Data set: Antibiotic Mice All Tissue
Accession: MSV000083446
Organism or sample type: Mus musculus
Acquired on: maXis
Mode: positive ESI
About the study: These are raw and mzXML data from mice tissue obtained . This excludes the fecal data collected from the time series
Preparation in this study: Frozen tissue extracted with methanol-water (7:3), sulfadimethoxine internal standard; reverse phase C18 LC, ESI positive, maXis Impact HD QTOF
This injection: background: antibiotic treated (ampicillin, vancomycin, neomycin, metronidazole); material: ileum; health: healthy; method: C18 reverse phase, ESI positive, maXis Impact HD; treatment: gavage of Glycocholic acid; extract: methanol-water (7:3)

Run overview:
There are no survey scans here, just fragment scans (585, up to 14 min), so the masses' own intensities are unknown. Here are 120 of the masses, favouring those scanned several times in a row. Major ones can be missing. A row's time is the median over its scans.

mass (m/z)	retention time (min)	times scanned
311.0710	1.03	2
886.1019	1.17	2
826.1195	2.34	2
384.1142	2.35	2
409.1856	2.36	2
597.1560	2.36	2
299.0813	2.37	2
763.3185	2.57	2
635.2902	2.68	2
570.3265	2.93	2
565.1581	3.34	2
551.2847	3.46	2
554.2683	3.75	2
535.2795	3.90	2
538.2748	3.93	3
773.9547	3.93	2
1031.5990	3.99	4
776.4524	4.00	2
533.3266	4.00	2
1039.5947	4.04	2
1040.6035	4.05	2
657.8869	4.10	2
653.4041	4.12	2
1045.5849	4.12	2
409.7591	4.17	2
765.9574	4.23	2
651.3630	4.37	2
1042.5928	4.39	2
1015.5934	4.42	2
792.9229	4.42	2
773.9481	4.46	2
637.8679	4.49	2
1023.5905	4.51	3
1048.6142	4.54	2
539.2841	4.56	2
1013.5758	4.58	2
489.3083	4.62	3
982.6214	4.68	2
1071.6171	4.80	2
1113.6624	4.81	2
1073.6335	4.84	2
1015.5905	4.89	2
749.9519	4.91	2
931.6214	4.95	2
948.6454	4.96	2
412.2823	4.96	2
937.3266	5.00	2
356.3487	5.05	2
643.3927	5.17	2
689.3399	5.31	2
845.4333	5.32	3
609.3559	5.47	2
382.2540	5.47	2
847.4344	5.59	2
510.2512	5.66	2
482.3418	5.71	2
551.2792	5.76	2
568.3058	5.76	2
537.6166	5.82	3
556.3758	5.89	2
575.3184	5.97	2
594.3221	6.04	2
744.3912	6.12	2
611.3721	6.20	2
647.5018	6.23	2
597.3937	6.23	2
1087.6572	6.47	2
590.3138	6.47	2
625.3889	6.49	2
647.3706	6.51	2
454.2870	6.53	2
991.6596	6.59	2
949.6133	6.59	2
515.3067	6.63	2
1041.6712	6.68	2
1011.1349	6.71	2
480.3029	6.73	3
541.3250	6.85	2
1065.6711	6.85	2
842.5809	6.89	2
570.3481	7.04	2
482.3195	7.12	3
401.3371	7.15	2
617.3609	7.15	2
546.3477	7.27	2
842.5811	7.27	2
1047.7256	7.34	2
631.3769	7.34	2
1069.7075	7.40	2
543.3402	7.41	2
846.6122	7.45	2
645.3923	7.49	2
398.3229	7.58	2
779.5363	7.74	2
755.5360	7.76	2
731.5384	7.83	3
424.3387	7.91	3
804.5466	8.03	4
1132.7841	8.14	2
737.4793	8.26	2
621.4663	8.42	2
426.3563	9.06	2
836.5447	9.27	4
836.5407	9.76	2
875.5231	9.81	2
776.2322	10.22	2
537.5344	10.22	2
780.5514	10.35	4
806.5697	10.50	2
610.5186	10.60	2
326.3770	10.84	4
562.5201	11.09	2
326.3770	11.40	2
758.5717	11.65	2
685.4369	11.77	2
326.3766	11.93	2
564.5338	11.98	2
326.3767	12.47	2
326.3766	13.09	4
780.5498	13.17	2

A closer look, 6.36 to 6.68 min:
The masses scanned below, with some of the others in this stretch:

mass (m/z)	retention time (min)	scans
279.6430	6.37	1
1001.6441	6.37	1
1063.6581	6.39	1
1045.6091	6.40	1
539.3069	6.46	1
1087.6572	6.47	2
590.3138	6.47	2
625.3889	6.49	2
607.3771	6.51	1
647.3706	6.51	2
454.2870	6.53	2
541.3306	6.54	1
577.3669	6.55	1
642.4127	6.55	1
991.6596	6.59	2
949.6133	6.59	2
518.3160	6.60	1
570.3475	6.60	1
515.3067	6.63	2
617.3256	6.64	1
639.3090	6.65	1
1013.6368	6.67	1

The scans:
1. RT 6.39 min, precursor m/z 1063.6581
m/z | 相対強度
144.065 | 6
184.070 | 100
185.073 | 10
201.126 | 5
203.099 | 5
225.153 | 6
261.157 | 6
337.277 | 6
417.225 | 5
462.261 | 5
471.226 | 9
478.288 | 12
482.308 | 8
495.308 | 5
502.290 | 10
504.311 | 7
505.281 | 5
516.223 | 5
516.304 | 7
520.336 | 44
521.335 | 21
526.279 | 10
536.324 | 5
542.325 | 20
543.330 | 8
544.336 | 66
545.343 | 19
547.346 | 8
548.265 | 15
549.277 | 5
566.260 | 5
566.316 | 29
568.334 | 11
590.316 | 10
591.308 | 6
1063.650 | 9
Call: Best ion formula, uncertain: C52H100N2NaO14P2+. The selected precursor is its M+2 isotope peak.

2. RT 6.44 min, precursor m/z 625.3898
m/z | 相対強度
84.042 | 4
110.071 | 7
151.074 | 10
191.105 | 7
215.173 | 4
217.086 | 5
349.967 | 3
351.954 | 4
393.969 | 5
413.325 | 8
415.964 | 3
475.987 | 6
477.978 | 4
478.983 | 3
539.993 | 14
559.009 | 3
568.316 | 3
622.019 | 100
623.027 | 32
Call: Best ion formula, uncertain: C34H57O10+. This scan alone may not settle the call. Much of the strong signal is not assigned to this ion.

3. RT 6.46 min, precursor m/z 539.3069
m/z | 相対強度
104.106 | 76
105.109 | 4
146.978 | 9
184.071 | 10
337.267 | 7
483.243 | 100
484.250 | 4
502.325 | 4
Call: Best ion formula, uncertain: C24H48N2O9P+. This ion alone may not settle the call.
Assigned peaks:
  104.106 C5H14NO+
  184.071 C5H15NO4P+
  483.243 C20H40N2O9P+

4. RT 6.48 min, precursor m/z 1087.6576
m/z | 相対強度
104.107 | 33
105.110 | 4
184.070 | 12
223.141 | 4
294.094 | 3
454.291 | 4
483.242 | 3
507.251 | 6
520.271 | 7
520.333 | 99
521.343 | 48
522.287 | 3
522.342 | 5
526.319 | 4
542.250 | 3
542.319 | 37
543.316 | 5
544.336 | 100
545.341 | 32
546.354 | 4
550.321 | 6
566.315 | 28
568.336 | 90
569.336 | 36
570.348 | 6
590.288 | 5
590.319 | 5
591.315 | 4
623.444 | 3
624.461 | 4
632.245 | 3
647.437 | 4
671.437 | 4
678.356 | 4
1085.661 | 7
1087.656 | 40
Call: Best ion formula, uncertain: C56H101N2O14P2+. This scan alone may not settle the call. Much of the strong signal is not assigned to this ion.

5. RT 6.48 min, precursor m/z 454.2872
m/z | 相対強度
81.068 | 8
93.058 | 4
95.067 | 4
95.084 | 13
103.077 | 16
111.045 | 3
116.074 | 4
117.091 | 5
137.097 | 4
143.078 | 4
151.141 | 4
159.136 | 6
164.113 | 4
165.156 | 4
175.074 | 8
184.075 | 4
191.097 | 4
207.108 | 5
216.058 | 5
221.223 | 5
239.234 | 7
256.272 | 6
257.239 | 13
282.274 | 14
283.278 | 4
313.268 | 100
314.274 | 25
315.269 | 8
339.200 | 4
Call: Best ion formula, uncertain: C21H45NO7P+. This scan alone may not settle the call.
Assigned peaks:
  81.068 C6H9+
  95.084 C7H11+
  117.091 C6H13O2+
  159.136 C9H19O2+
  175.074 C11H11O2+

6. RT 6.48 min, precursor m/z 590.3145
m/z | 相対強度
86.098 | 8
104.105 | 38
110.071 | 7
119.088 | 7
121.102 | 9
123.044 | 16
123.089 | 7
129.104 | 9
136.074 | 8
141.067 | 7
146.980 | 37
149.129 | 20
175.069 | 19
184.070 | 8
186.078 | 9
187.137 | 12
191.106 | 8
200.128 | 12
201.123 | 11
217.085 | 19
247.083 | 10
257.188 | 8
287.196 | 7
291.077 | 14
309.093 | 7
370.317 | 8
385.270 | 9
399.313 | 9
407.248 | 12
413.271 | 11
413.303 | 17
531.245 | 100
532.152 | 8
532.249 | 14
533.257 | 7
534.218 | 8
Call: A weak lead: LPC 22:6, C30H50NO7P, [M+Na]+. This scan alone may not settle the call.
Assigned peaks:
  121.102 C9H13+
  123.044 C7H7O2+
  136.074 C6H11NNaO+
  146.980 C2H5NaO4P+
  200.128 C10H18NO3+
  201.123 C12H18NaO+
  287.196 C17H28NaO2+
  531.245 C27H41NaO7P+

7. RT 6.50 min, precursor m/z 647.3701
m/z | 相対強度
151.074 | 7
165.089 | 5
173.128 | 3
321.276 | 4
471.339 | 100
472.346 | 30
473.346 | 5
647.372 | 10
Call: C34H56NaO10+; most likely C34H56O10 as [M+Na]+. No structure assigned.
Assigned peaks:
  471.339 C28H48NaO4+
  647.372 C34H56NaO10+ precursor

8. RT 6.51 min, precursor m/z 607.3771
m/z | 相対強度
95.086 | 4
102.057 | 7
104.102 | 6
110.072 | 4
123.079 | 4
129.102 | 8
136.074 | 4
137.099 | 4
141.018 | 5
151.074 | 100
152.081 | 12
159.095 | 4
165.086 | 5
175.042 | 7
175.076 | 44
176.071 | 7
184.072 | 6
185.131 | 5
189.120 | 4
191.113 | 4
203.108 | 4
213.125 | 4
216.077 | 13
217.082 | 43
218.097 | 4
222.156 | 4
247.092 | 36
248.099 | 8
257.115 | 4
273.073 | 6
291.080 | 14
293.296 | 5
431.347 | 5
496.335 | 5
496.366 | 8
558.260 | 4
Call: Best ion formula, uncertain: C34H55O9+. This ion alone may not settle the call.
Assigned peaks:
  95.086 C7H11+
  141.018 C6H5O4+
  151.074 C9H11O2+
  175.076 C11H11O2+
  185.131 C14H17+
  203.108 C13H15O2+
  213.125 C15H17O+
  257.115 C16H17O3+
  431.347 C28H47O3+

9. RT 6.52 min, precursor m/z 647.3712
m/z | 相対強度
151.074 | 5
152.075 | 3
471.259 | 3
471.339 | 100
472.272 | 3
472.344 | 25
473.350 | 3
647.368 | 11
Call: C34H56NaO10+; most likely C34H56O10 as [M+Na]+. No structure assigned.
Assigned peaks:
  471.339 C28H48NaO4+

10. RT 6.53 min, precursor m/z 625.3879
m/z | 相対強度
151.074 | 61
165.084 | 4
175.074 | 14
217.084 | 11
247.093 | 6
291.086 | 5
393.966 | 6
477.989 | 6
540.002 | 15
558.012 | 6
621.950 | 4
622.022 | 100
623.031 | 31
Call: Comes out with scan 7, and together they fit one molecule, C34H56O10, as [M+Na]+ there and [M+H]+ here. The ion is then C34H57O10+.

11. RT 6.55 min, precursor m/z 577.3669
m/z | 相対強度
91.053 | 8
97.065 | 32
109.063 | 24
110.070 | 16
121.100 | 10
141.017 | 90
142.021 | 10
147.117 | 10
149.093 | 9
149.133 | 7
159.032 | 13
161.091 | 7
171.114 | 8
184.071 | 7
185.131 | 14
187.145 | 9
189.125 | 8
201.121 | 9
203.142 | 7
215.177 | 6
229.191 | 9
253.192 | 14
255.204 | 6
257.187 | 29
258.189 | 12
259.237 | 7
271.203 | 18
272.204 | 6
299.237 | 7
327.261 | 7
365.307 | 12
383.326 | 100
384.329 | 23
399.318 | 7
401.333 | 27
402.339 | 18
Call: Best ion formula, uncertain: C33H53O8+. This scan alone may not settle the call. Much of the strong signal is not assigned to this ion.

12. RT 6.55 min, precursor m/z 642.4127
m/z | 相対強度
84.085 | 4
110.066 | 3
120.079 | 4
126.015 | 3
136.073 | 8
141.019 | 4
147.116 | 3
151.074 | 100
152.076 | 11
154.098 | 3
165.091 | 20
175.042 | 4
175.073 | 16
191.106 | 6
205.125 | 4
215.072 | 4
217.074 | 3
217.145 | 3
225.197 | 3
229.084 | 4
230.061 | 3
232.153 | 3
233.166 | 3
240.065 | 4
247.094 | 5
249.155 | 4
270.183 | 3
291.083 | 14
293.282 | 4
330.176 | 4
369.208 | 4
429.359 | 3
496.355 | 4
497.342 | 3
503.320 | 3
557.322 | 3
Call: Appears at about the same time as scan 7, and the two masses fit one molecule, C34H56O10, as [M+Na]+ there and [M+NH4]+ here. So this ion is probably C34H60NO10+.
Assigned peaks:
  120.079 C8H10N+
  151.074 C9H11O2+
  165.091 C10H13O2+
  175.073 C11H11O2+
  191.106 C12H15O2+
  247.094 C14H15O4+
  293.282 C20H37O+
  330.176 C12H28NO9+

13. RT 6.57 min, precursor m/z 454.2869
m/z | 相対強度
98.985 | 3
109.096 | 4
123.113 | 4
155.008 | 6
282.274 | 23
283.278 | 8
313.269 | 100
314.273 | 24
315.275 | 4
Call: Best ion formula, uncertain: C21H45NO7P+. This scan alone may not settle the call.

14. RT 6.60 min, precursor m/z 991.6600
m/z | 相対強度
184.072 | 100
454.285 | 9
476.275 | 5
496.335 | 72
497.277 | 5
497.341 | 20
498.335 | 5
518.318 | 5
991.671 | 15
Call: Ion formula C48H101N2O14P2+; adduct and structure open.
Assigned peaks:
  184.072 C5H15NO4P+
  991.671 C48H101N2O14P2+ precursor

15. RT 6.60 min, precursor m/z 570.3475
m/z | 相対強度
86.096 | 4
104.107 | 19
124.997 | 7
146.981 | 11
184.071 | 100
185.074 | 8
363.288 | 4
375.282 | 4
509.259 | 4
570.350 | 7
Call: Probably LPC 22:5, C30H52NO7P, as [M+H]+.
Assigned peaks:
  86.096 C5H12N+
  104.107 C5H14NO+
  184.071 C5H15NO4P+
  570.350 C30H53NO7P+ precursor

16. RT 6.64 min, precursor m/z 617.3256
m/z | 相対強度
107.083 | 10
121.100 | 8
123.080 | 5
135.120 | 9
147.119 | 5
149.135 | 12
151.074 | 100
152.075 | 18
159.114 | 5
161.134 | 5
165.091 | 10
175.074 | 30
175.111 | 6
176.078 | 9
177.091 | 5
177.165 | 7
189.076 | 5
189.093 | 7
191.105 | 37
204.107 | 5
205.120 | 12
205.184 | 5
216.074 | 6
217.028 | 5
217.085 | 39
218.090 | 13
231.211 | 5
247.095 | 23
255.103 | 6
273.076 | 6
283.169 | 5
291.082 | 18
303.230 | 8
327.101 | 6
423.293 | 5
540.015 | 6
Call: Best ion formula, uncertain: C34H49O10+.
Assigned peaks:
  121.100 C9H13+
  123.080 C8H11O+
  151.074 C9H11O2+
  161.134 C12H17+
  165.091 C10H13O2+
  175.074 C11H11O2+
  175.111 C12H15O+
  177.091 C11H13O2+
  177.165 C13H21+
  189.076 C8H13O5+
  189.093 C12H13O2+
  191.105 C12H15O2+
  205.120 C13H17O2+
  217.085 C13H13O3+
  231.211 C17H27+
  247.095 C14H15O4+
  255.103 C16H15O3+
  273.076 C15H13O5+
  283.169 C19H23O2+
  303.230 C20H31O2+
  327.101 C22H15O3+

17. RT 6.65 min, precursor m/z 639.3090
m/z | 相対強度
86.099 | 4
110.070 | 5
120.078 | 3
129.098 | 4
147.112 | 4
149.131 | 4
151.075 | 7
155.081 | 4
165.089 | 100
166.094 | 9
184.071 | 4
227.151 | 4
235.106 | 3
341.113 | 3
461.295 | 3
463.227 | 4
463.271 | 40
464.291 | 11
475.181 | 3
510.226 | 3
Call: Best ion formula, uncertain: C37H43N4O6+. This scan alone may not settle the call.
Assigned peaks:
  110.070 C5H8N3+
  147.112 C6H15N2O2+
  151.075 C9H11O2+
  184.071 C7H10N3O3+

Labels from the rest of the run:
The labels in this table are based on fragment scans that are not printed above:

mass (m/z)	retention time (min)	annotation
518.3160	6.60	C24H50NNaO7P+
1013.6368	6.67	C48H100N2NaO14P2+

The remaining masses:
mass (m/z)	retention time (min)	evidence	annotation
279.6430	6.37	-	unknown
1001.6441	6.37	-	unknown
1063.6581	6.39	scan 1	perhaps an isotope peak of C52H100N2NaO14P2+
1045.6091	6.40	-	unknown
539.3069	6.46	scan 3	tentatively C24H48N2O9P+
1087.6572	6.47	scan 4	tentatively C56H101N2O14P2+ (the spectrum may be mixed)
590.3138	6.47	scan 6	tentatively LPC 22:6, C30H50NO7P [M+Na]+
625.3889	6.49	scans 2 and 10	probably C34H56O10 [M+H]+ (the spectrum may be mixed)
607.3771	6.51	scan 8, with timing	probably [M+H-H2O]+ of the molecule that gives 625.3889 (C34H56O10)
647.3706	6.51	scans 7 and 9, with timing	probably [M+Na]+ of the molecule that gives 625.3889 (C34H56O10)
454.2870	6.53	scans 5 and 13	tentatively C21H45NO7P+
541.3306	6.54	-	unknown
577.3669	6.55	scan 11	tentatively C33H53O8+ (the spectrum may be mixed)
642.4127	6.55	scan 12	tentatively C34H60NO10+
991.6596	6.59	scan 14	C48H101N2O14P2+
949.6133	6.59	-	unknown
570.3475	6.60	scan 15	likely LPC 22:5, C30H52NO7P [M+H]+
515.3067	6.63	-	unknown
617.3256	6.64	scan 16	tentatively C34H49O10+
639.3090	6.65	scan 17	tentatively C37H43N4O6+

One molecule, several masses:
- At 6.49 min, 3 masses probably come from one molecule, C34H56O10: 625.3889 [M+H]+, 647.3706 [M+Na]+ and 607.3771 [M+H-H2O]+.